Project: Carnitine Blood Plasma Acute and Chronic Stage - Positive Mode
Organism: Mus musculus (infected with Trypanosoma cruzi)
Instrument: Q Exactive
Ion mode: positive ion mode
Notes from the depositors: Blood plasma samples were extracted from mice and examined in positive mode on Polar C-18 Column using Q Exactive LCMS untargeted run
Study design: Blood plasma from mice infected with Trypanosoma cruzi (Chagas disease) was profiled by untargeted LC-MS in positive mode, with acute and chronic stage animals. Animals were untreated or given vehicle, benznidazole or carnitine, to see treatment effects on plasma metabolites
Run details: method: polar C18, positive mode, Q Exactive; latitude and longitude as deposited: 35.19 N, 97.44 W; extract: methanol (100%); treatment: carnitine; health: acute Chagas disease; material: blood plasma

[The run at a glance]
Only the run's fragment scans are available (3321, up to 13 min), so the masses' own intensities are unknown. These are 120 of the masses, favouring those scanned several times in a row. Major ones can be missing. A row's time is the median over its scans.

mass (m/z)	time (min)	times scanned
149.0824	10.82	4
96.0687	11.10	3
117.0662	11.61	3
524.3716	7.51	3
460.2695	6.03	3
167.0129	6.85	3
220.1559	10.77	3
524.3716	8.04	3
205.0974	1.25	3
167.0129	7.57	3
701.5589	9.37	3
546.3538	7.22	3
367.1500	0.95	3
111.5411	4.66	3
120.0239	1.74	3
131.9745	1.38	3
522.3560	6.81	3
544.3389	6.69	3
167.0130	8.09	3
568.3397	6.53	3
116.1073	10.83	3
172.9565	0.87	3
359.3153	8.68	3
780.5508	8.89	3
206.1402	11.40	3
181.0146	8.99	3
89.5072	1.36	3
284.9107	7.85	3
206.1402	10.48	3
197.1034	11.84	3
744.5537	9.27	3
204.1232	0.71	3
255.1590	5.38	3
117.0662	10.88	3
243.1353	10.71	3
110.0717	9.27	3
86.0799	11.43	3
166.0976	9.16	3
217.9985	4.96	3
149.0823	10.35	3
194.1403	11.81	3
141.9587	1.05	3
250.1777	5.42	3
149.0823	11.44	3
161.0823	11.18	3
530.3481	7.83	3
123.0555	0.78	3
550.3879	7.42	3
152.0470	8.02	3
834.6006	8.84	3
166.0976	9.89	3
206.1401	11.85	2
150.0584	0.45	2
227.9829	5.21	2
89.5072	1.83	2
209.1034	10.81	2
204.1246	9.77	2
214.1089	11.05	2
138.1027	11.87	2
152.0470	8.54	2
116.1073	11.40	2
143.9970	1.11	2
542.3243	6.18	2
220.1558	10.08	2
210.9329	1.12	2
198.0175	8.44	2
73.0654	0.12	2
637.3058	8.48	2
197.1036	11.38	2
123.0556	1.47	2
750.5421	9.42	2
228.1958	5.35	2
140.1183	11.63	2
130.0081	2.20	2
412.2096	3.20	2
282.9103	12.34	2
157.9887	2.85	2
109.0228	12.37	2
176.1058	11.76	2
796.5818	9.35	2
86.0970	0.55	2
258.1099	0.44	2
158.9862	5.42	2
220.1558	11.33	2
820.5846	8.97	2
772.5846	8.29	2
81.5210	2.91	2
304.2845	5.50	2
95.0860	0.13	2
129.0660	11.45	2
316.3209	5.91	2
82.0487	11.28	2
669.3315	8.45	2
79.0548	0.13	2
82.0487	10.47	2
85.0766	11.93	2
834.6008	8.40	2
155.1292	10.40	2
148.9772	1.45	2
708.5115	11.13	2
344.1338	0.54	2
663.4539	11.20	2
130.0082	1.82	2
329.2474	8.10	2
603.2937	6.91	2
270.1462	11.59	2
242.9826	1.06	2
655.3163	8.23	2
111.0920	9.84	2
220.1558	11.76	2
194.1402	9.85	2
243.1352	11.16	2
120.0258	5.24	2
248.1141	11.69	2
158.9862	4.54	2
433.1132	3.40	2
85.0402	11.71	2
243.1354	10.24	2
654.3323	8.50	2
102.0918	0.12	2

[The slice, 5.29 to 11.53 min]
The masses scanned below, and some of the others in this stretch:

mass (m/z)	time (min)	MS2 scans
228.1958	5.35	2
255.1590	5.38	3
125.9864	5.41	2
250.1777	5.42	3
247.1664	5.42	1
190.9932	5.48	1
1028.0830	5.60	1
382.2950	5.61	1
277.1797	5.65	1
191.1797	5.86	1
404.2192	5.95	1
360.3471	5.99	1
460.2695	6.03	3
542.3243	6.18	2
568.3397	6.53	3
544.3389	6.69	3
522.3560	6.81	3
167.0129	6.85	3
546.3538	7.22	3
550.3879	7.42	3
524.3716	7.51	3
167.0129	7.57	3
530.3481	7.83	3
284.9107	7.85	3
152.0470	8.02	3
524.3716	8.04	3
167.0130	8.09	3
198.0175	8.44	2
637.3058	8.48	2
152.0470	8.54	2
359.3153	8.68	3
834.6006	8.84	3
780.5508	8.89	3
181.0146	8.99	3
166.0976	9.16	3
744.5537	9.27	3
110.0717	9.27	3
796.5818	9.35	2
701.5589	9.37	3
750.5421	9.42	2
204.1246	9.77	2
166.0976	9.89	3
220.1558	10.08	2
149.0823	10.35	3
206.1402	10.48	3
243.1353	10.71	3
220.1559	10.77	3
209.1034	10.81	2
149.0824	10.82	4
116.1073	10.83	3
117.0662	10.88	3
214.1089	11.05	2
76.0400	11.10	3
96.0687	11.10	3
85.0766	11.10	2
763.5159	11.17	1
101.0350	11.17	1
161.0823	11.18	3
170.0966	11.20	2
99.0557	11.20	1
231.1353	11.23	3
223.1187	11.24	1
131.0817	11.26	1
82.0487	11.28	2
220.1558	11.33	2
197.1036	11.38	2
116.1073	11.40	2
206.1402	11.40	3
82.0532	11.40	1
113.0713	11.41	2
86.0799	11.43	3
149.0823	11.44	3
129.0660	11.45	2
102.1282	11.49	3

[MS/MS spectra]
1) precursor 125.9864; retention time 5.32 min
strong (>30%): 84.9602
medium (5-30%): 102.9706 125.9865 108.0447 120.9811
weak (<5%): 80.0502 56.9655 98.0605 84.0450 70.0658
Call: Probably not a sample metabolite as such: calcium adduct ion, CaC3H4NO2+.

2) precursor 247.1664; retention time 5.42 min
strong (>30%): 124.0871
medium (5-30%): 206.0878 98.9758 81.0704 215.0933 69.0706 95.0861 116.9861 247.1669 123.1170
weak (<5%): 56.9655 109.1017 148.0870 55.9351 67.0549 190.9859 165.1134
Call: Best ion formula, uncertain: C12H19N6+.
Annotated peaks:
247.1669 precursor
124.0871 C6H10N3+ (C6H9N3 lost)
95.0861 C7H11+ (C5H8N6 lost)
81.0704 C6H9+ (C6H10N6 lost)
69.0706 C5H9+ (C7H10N6 lost)

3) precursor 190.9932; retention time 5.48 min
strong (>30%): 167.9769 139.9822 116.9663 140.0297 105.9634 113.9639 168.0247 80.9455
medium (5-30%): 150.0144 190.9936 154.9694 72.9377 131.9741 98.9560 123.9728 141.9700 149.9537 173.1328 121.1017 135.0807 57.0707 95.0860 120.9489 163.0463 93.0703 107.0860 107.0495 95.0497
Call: Reads as inorganic or metal-containing ion.

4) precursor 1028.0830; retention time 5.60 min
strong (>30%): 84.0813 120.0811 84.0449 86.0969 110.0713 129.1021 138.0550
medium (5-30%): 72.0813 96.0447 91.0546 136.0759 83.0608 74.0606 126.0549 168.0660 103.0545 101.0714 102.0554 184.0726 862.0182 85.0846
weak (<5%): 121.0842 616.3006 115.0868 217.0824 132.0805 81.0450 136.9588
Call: Fragments with one fitting formula: 168.0660 C8H10NO3+, 136.0759 C8H10NO+, 120.0811 C8H10N+, 110.0713 C5H8N3+, 103.0545 C8H7+, 102.0554 C4H8NO2+, 101.0714 C4H9N2O+, 96.0447 C5H6NO+, 91.0546 C7H7+, 86.0969 C5H12N+, 84.0813 C5H10N+, 84.0449 C4H6NO+, 83.0608 C4H7N2+, 74.0606 C3H8NO+, 72.0813 C4H10N+.

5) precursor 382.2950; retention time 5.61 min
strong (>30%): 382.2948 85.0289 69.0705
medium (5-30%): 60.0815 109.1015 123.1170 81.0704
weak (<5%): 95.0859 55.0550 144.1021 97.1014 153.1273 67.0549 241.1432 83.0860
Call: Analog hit: CAR 18:2 | [M+H]+ | delta -42.0470 | -C3H6. Formula C22H39NO4, [M+H]+. Probably C3H6 fewer (shorter chain); the site is not known. The formula is firmer than the structure.
Annotated peaks:
382.2948 precursor
144.1021 C7H14NO2+
123.1170 C9H15+
109.1015 C8H13+
97.1014 C7H13+
95.0859 C7H11+
85.0289 C4H5O2+
83.0860 C6H11+
81.0704 C6H9+
69.0705 C5H9+
67.0549 C5H7+
60.0815 C3H10N+
55.0550 C4H7+

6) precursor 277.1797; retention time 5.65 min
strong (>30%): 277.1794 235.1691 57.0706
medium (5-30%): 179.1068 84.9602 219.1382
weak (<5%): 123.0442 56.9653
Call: [M+H]+ of C17H24O3; a weak lead is (2,6-ditert-butyl-4-formylphenyl) acetate, CC(=O)Oc1c(C(C)(C)C)cc(C=O)cc1C(C)(C)C or something close to it.
Chance of each structure for C17H24O3 [M+H]+:
21% (2,6-ditert-butyl-4-formylphenyl) acetate, CC(=O)Oc1c(C(C)(C)C)cc(C=O)cc1C(C)(C)C
5% (2,4-ditert-butyl-6-formylphenyl) acetate, CC(=O)Oc1c(C=O)cc(C(C)(C)C)cc1C(C)(C)C
3% (3,6-ditert-butyl-2-formylphenyl) acetate, CC(=O)Oc1c(C(C)(C)C)ccc(C(C)(C)C)c1C=O
3% CC(=O)OC=C1C=C(C(C)(C)C)C(=O)C(C(C)(C)C)=C1
68% not listed
Annotated peaks:
277.1794 precursor
235.1691 C15H23O2+ (C2H2O lost)
219.1382 C14H19O2+ (C3H6O lost)
179.1068 C11H15O2+ (C6H10O lost)
57.0706 C4H9+

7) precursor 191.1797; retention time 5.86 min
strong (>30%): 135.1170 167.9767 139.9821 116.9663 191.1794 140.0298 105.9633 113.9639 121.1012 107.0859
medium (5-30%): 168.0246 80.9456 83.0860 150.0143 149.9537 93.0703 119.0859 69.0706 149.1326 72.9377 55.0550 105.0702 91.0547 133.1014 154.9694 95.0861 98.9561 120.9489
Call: Ion formula C14H23+; adduct and structure open. A better scan would help confirm this. Much of the strong signal is not assigned to this ion.

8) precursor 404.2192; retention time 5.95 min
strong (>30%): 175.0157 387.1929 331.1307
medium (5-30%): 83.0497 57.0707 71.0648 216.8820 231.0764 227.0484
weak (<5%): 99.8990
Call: Reads as metal adduct ion.

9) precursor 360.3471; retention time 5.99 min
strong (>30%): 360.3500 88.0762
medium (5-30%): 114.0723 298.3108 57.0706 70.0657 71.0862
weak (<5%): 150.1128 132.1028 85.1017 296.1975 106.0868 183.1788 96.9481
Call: Best ion formula, uncertain: C21H46NO3+.
Annotated peaks:
360.3500 precursor
298.3108 C19H40NO+ (C2H6O2 lost)
150.1128 C6H16NO3+
132.1028 C6H14NO2+
88.0762 C4H10NO+
71.0862 C5H11+
70.0657 C4H8N+
57.0706 C4H9+

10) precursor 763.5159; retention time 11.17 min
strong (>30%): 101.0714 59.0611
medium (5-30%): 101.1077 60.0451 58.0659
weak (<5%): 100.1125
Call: Fragments with one fitting formula: 101.1077 C5H13N2+, 101.0714 C4H9N2O+, 60.0451 C2H6NO+, 59.0611 C2H7N2+, 58.0659 C3H8N+.

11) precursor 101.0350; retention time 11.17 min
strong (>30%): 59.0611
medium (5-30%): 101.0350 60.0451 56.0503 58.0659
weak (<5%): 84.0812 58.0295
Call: C3H5N2O2+; most likely C3H4N2O2 as [M+H]+. No structure assigned. Much of the strong signal is not assigned to this ion.

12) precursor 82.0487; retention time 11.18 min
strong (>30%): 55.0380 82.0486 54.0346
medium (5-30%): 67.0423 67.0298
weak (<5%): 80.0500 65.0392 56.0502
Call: Precursor loses HCN to 55.0380.

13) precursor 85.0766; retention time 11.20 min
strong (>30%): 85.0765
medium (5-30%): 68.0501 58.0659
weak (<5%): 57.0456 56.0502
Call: C4H9N2+; most likely C4H8N2 as [M+H]+. No structure assigned.
Chance of each structure for C4H8N2 [M+H]+:
11% 4-aminobutanenitrile, N#CCCCN
4% 2-methylpropane-1,3-diimine, CC(C=N)C=N
85% not listed
Annotated peaks:
85.0765 precursor
68.0501 C4H6N+ (NH3 lost)
58.0659 C3H8N+ (HCN lost)
57.0456 C2H5N2+ (C2H4 lost)
56.0502 C3H6N+ (CH3N lost)

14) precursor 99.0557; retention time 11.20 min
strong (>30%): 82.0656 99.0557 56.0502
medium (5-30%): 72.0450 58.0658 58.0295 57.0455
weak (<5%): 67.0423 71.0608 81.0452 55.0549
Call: C4H7N2O+; most likely C4H6N2O as [M+H]+. No structure assigned.

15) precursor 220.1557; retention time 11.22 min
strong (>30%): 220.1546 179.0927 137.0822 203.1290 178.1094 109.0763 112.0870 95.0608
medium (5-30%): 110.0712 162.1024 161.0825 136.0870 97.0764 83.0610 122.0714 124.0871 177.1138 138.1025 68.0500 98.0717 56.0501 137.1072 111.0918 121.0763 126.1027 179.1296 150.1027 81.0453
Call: Precursor loses NH3 to 203.1290, C3H6 to 178.1094, C3H9N to 161.0825. Fragments with one fitting formula: 162.1024 C9H12N3+, 161.0825 C8H9N4+, 150.1027 C8H12N3+, 138.1025 C7H12N3+, 137.1072 C8H13N2+, 136.0870 C7H10N3+, 126.1027 C6H12N3+, 124.0871 C6H10N3+, 122.0714 C6H8N3+, 121.0763 C7H9N2+, 112.0870 C5H10N3+, 111.0918 C6H11N2+, 110.0712 C5H8N3+, 109.0763 C6H9N2+, 98.0717 C4H8N3+, 97.0764 C5H9N2+, 95.0608 C5H7N2+, 83.0610 C4H7N2+, 81.0453 C4H5N2+, 56.0501 C3H6N+.

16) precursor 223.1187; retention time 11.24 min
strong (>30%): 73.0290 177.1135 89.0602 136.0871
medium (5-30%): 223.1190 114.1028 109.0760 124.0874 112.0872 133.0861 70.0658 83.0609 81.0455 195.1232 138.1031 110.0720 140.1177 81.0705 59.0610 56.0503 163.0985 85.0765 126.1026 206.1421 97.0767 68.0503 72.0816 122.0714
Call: Precursor loses CO to 195.1232, CH2O2 to 177.1135. Ranked ion formulas (unconfirmed): C10H15N4O2+ 0.54. Assuming C10H15N4O2+: fragment formulas: 163.0985 C8H11N4+, 140.1177 C7H14N3+, 138.1031 C7H12N3+, 136.0871 C7H10N3+, 126.1026 C6H12N3+, 124.0874 C6H10N3+, 122.0714 C6H8N3+, 114.1028 C5H12N3+, 112.0872 C5H10N3+, 110.0720 C5H8N3+, 109.0760 C6H9N2+, 97.0767 C5H9N2+, 85.0765 C4H9N2+, 83.0609 C4H7N2+, 81.0705 C6H9+, 81.0455 C4H5N2+, 73.0290 C3H5O2+, 72.0816 C4H10N+, 70.0658 C4H8N+, 68.0503 C4H6N+, 59.0610 C2H7N2+, 56.0503 C3H6N+.

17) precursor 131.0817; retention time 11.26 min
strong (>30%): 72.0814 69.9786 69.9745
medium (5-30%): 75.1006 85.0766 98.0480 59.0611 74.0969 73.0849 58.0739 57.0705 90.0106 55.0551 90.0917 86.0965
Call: C5H11N2O2+; most likely C5H10N2O2 as [M+H]+. No structure assigned.

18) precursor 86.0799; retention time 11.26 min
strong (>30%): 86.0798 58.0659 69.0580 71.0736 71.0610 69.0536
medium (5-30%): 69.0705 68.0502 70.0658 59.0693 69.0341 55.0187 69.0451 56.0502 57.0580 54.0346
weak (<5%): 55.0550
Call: Precursor loses NH3 to 69.0536.

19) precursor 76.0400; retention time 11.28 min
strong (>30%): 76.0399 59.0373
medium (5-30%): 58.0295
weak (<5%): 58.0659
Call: Best ion formula, uncertain: C2H6NO2+.
Chance of each structure for C2H5NO2 [M+H]+:
11% N,N-dihydroxyethenamine, C=CN(O)O
8% Glycine, NCC(=O)O
6% Nitroethane, CC[N+](=O)[O-]
5% 2-hydroxyacetamide, NC(=O)CO
4% Acetohydroxamic acid, CC(=O)NO
66% not listed
Annotated peaks:
76.0399 precursor
58.0295 C2H4NO+ (H2O lost)

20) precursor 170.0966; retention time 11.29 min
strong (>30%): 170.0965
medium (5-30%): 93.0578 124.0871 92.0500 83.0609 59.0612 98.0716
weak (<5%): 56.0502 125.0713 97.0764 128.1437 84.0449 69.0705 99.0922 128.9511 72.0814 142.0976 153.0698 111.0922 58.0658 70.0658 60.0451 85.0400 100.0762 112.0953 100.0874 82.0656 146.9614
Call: Ion formula C12H12N+; adduct and structure open.

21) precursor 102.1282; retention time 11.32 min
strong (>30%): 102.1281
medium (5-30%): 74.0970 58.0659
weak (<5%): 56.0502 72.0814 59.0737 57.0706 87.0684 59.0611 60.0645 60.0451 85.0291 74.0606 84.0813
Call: [M+H]+ of C6H15N, probably Triethylamine, CCN(CC)CC.
Chance of each structure for C6H15N [M+H]+:
75% Triethylamine, CCN(CC)CC
25% not listed
Annotated peaks:
102.1281 precursor
74.0970 C4H12N+ (C2H4 lost)
72.0814 C4H10N+ (C2H6 lost)
58.0659 C3H8N+ (C3H8 lost)
57.0706 C4H9+ (C2H7N lost)

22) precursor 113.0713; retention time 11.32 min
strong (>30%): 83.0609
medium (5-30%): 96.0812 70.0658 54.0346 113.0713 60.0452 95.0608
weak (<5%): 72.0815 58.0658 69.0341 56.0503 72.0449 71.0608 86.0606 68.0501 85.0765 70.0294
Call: C5H9N2O+; most likely C5H8N2O as [M+H]+. No structure assigned.
Annotated peaks:
113.0713 precursor
95.0608 C5H7N2+ (H2O lost)
83.0609 C4H7N2+ (CH2O lost)
70.0658 C4H8N+ (HNCO lost)
60.0452 C2H6NO+ (C3H3N lost)
58.0658 C3H8N+ (C2HNO lost)
54.0346 C3H4N+ (C2H5NO lost)

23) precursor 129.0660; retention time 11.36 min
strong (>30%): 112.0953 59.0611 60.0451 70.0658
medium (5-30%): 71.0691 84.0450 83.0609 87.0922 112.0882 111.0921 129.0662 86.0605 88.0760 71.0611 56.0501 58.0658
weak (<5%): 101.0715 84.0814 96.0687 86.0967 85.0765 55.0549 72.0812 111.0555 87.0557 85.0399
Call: Ion formula C5H9N2O2+; adduct and structure open.
Annotated peaks:
129.0662 precursor
101.0715 C4H9N2O+ (CO lost)
86.0605 C4H8NO+ (HNCO lost)
84.0450 C4H6NO+ (CH3NO lost)
83.0609 C4H7N2+ (CH2O2 lost)
71.0611 C3H7N2+ (C2H2O2 lost)
70.0658 C4H8N+ (CHNO2 lost)
60.0451 C2H6NO+ (C3H3NO lost)
59.0611 C2H7N2+ (C3H2O2 lost)
58.0658 C3H8N+ (C2HNO2 lost)
56.0501 C3H6N+ (C2H3NO2 lost)

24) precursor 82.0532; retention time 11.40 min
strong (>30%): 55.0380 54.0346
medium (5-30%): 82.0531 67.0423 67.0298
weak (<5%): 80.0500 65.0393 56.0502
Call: Fragments with one fitting formula: 67.0298 C3H3N2+, 54.0346 C3H4N+.

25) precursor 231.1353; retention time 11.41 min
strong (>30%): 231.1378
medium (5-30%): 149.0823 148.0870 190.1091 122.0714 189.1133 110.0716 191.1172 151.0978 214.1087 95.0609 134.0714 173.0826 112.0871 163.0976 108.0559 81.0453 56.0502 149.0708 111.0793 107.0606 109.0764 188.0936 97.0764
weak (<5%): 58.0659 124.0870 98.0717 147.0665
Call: Precursor loses NH3 to 214.1087. Ranked ion formulas (unconfirmed): C11H15N6+ 0.71. Assuming C11H15N6+: assigned ions: 214.1087 C11H12N5+, 190.1091 C9H12N5+, 189.1133 C10H13N4+, 188.0936 C9H10N5+, 173.0826 C9H9N4+, 163.0976 C8H11N4+, 151.0978 C7H11N4+, 149.0823 C7H9N4+, 148.0870 C8H10N3+, 147.0665 C7H7N4+, 134.0714 C7H8N3+, 124.0870 C6H10N3+, 122.0714 C6H8N3+, 112.0871 C5H10N3+, 110.0716 C5H8N3+, 109.0764 C6H9N2+, 108.0559 C5H6N3+, 107.0606 C6H7N2+, 98.0717 C4H8N3+, 97.0764 C5H9N2+, 95.0609 C5H7N2+, 81.0453 C4H5N2+, 58.0659 C3H8N+, 56.0502 C3H6N+.

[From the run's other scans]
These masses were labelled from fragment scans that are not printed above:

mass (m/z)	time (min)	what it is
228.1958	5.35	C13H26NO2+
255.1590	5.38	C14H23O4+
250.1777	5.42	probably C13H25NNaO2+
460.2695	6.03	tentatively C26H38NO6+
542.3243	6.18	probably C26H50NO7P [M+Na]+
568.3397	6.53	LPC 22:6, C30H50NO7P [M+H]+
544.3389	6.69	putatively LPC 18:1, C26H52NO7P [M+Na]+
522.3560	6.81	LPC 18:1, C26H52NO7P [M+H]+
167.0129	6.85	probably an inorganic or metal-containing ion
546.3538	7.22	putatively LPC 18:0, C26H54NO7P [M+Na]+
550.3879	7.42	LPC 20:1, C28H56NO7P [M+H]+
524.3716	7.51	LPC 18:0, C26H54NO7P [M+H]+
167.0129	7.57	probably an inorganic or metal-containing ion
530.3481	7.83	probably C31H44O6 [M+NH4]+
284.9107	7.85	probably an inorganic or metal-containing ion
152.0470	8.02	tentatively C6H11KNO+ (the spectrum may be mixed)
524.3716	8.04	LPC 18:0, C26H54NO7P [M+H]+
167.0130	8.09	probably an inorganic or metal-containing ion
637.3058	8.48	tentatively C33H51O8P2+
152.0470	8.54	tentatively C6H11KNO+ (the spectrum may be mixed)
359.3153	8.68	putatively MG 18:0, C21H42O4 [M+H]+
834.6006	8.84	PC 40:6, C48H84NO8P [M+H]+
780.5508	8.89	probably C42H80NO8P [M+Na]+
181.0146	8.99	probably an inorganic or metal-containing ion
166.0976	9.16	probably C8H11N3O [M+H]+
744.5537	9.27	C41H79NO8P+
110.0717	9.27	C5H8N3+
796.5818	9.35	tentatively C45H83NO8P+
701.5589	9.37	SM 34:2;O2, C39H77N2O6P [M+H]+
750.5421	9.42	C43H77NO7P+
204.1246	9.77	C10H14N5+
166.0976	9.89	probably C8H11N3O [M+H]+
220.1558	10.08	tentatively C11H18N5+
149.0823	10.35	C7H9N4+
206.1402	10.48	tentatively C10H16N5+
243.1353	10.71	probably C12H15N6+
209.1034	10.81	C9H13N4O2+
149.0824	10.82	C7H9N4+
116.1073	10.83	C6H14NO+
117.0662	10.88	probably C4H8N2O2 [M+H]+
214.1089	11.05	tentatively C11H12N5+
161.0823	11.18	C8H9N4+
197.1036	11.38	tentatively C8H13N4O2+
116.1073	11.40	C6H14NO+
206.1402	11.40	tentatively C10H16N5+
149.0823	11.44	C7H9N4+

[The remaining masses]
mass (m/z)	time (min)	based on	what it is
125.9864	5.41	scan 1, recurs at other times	probably a calcium adduct ion (perhaps background, or a peak's tail)
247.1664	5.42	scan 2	tentatively C12H19N6+
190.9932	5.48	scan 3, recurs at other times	probably an inorganic or metal-containing ion (perhaps background, or a peak's tail)
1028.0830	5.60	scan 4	no label
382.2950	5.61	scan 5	probably C22H39NO4 [M+H]+
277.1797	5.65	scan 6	tentatively (2,6-ditert-butyl-4-formylphenyl) acetate or an isomer, C17H24O3 [M+H]+, usually a lab contaminant
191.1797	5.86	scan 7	probably C14H23+ (the spectrum may be mixed)
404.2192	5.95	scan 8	probably a metal adduct ion
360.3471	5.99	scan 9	tentatively C21H46NO3+
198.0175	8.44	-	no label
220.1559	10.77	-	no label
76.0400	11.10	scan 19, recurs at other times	tentatively C2H6NO2+ (perhaps background, or a peak's tail)
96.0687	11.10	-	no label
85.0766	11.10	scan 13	probably C4H8N2 [M+H]+
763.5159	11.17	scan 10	no label
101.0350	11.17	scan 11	probably C3H4N2O2 [M+H]+ (the spectrum may be mixed)
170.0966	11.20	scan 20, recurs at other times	probably C12H12N+ (perhaps background, or a peak's tail)
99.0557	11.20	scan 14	probably C4H6N2O [M+H]+
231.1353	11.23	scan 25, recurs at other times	no label (perhaps background, or a peak's tail)
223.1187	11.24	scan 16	no label
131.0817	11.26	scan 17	probably C5H10N2O2 [M+H]+
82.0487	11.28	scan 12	no label
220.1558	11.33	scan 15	no label
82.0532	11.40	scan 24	no label
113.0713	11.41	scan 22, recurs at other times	probably C5H8N2O [M+H]+ (perhaps background, or a peak's tail)
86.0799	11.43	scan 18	no label
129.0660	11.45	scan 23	C5H9N2O2+
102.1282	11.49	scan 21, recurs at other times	likely Triethylamine, C6H15N [M+H]+, usually a lab contaminant (perhaps background, or a peak's tail)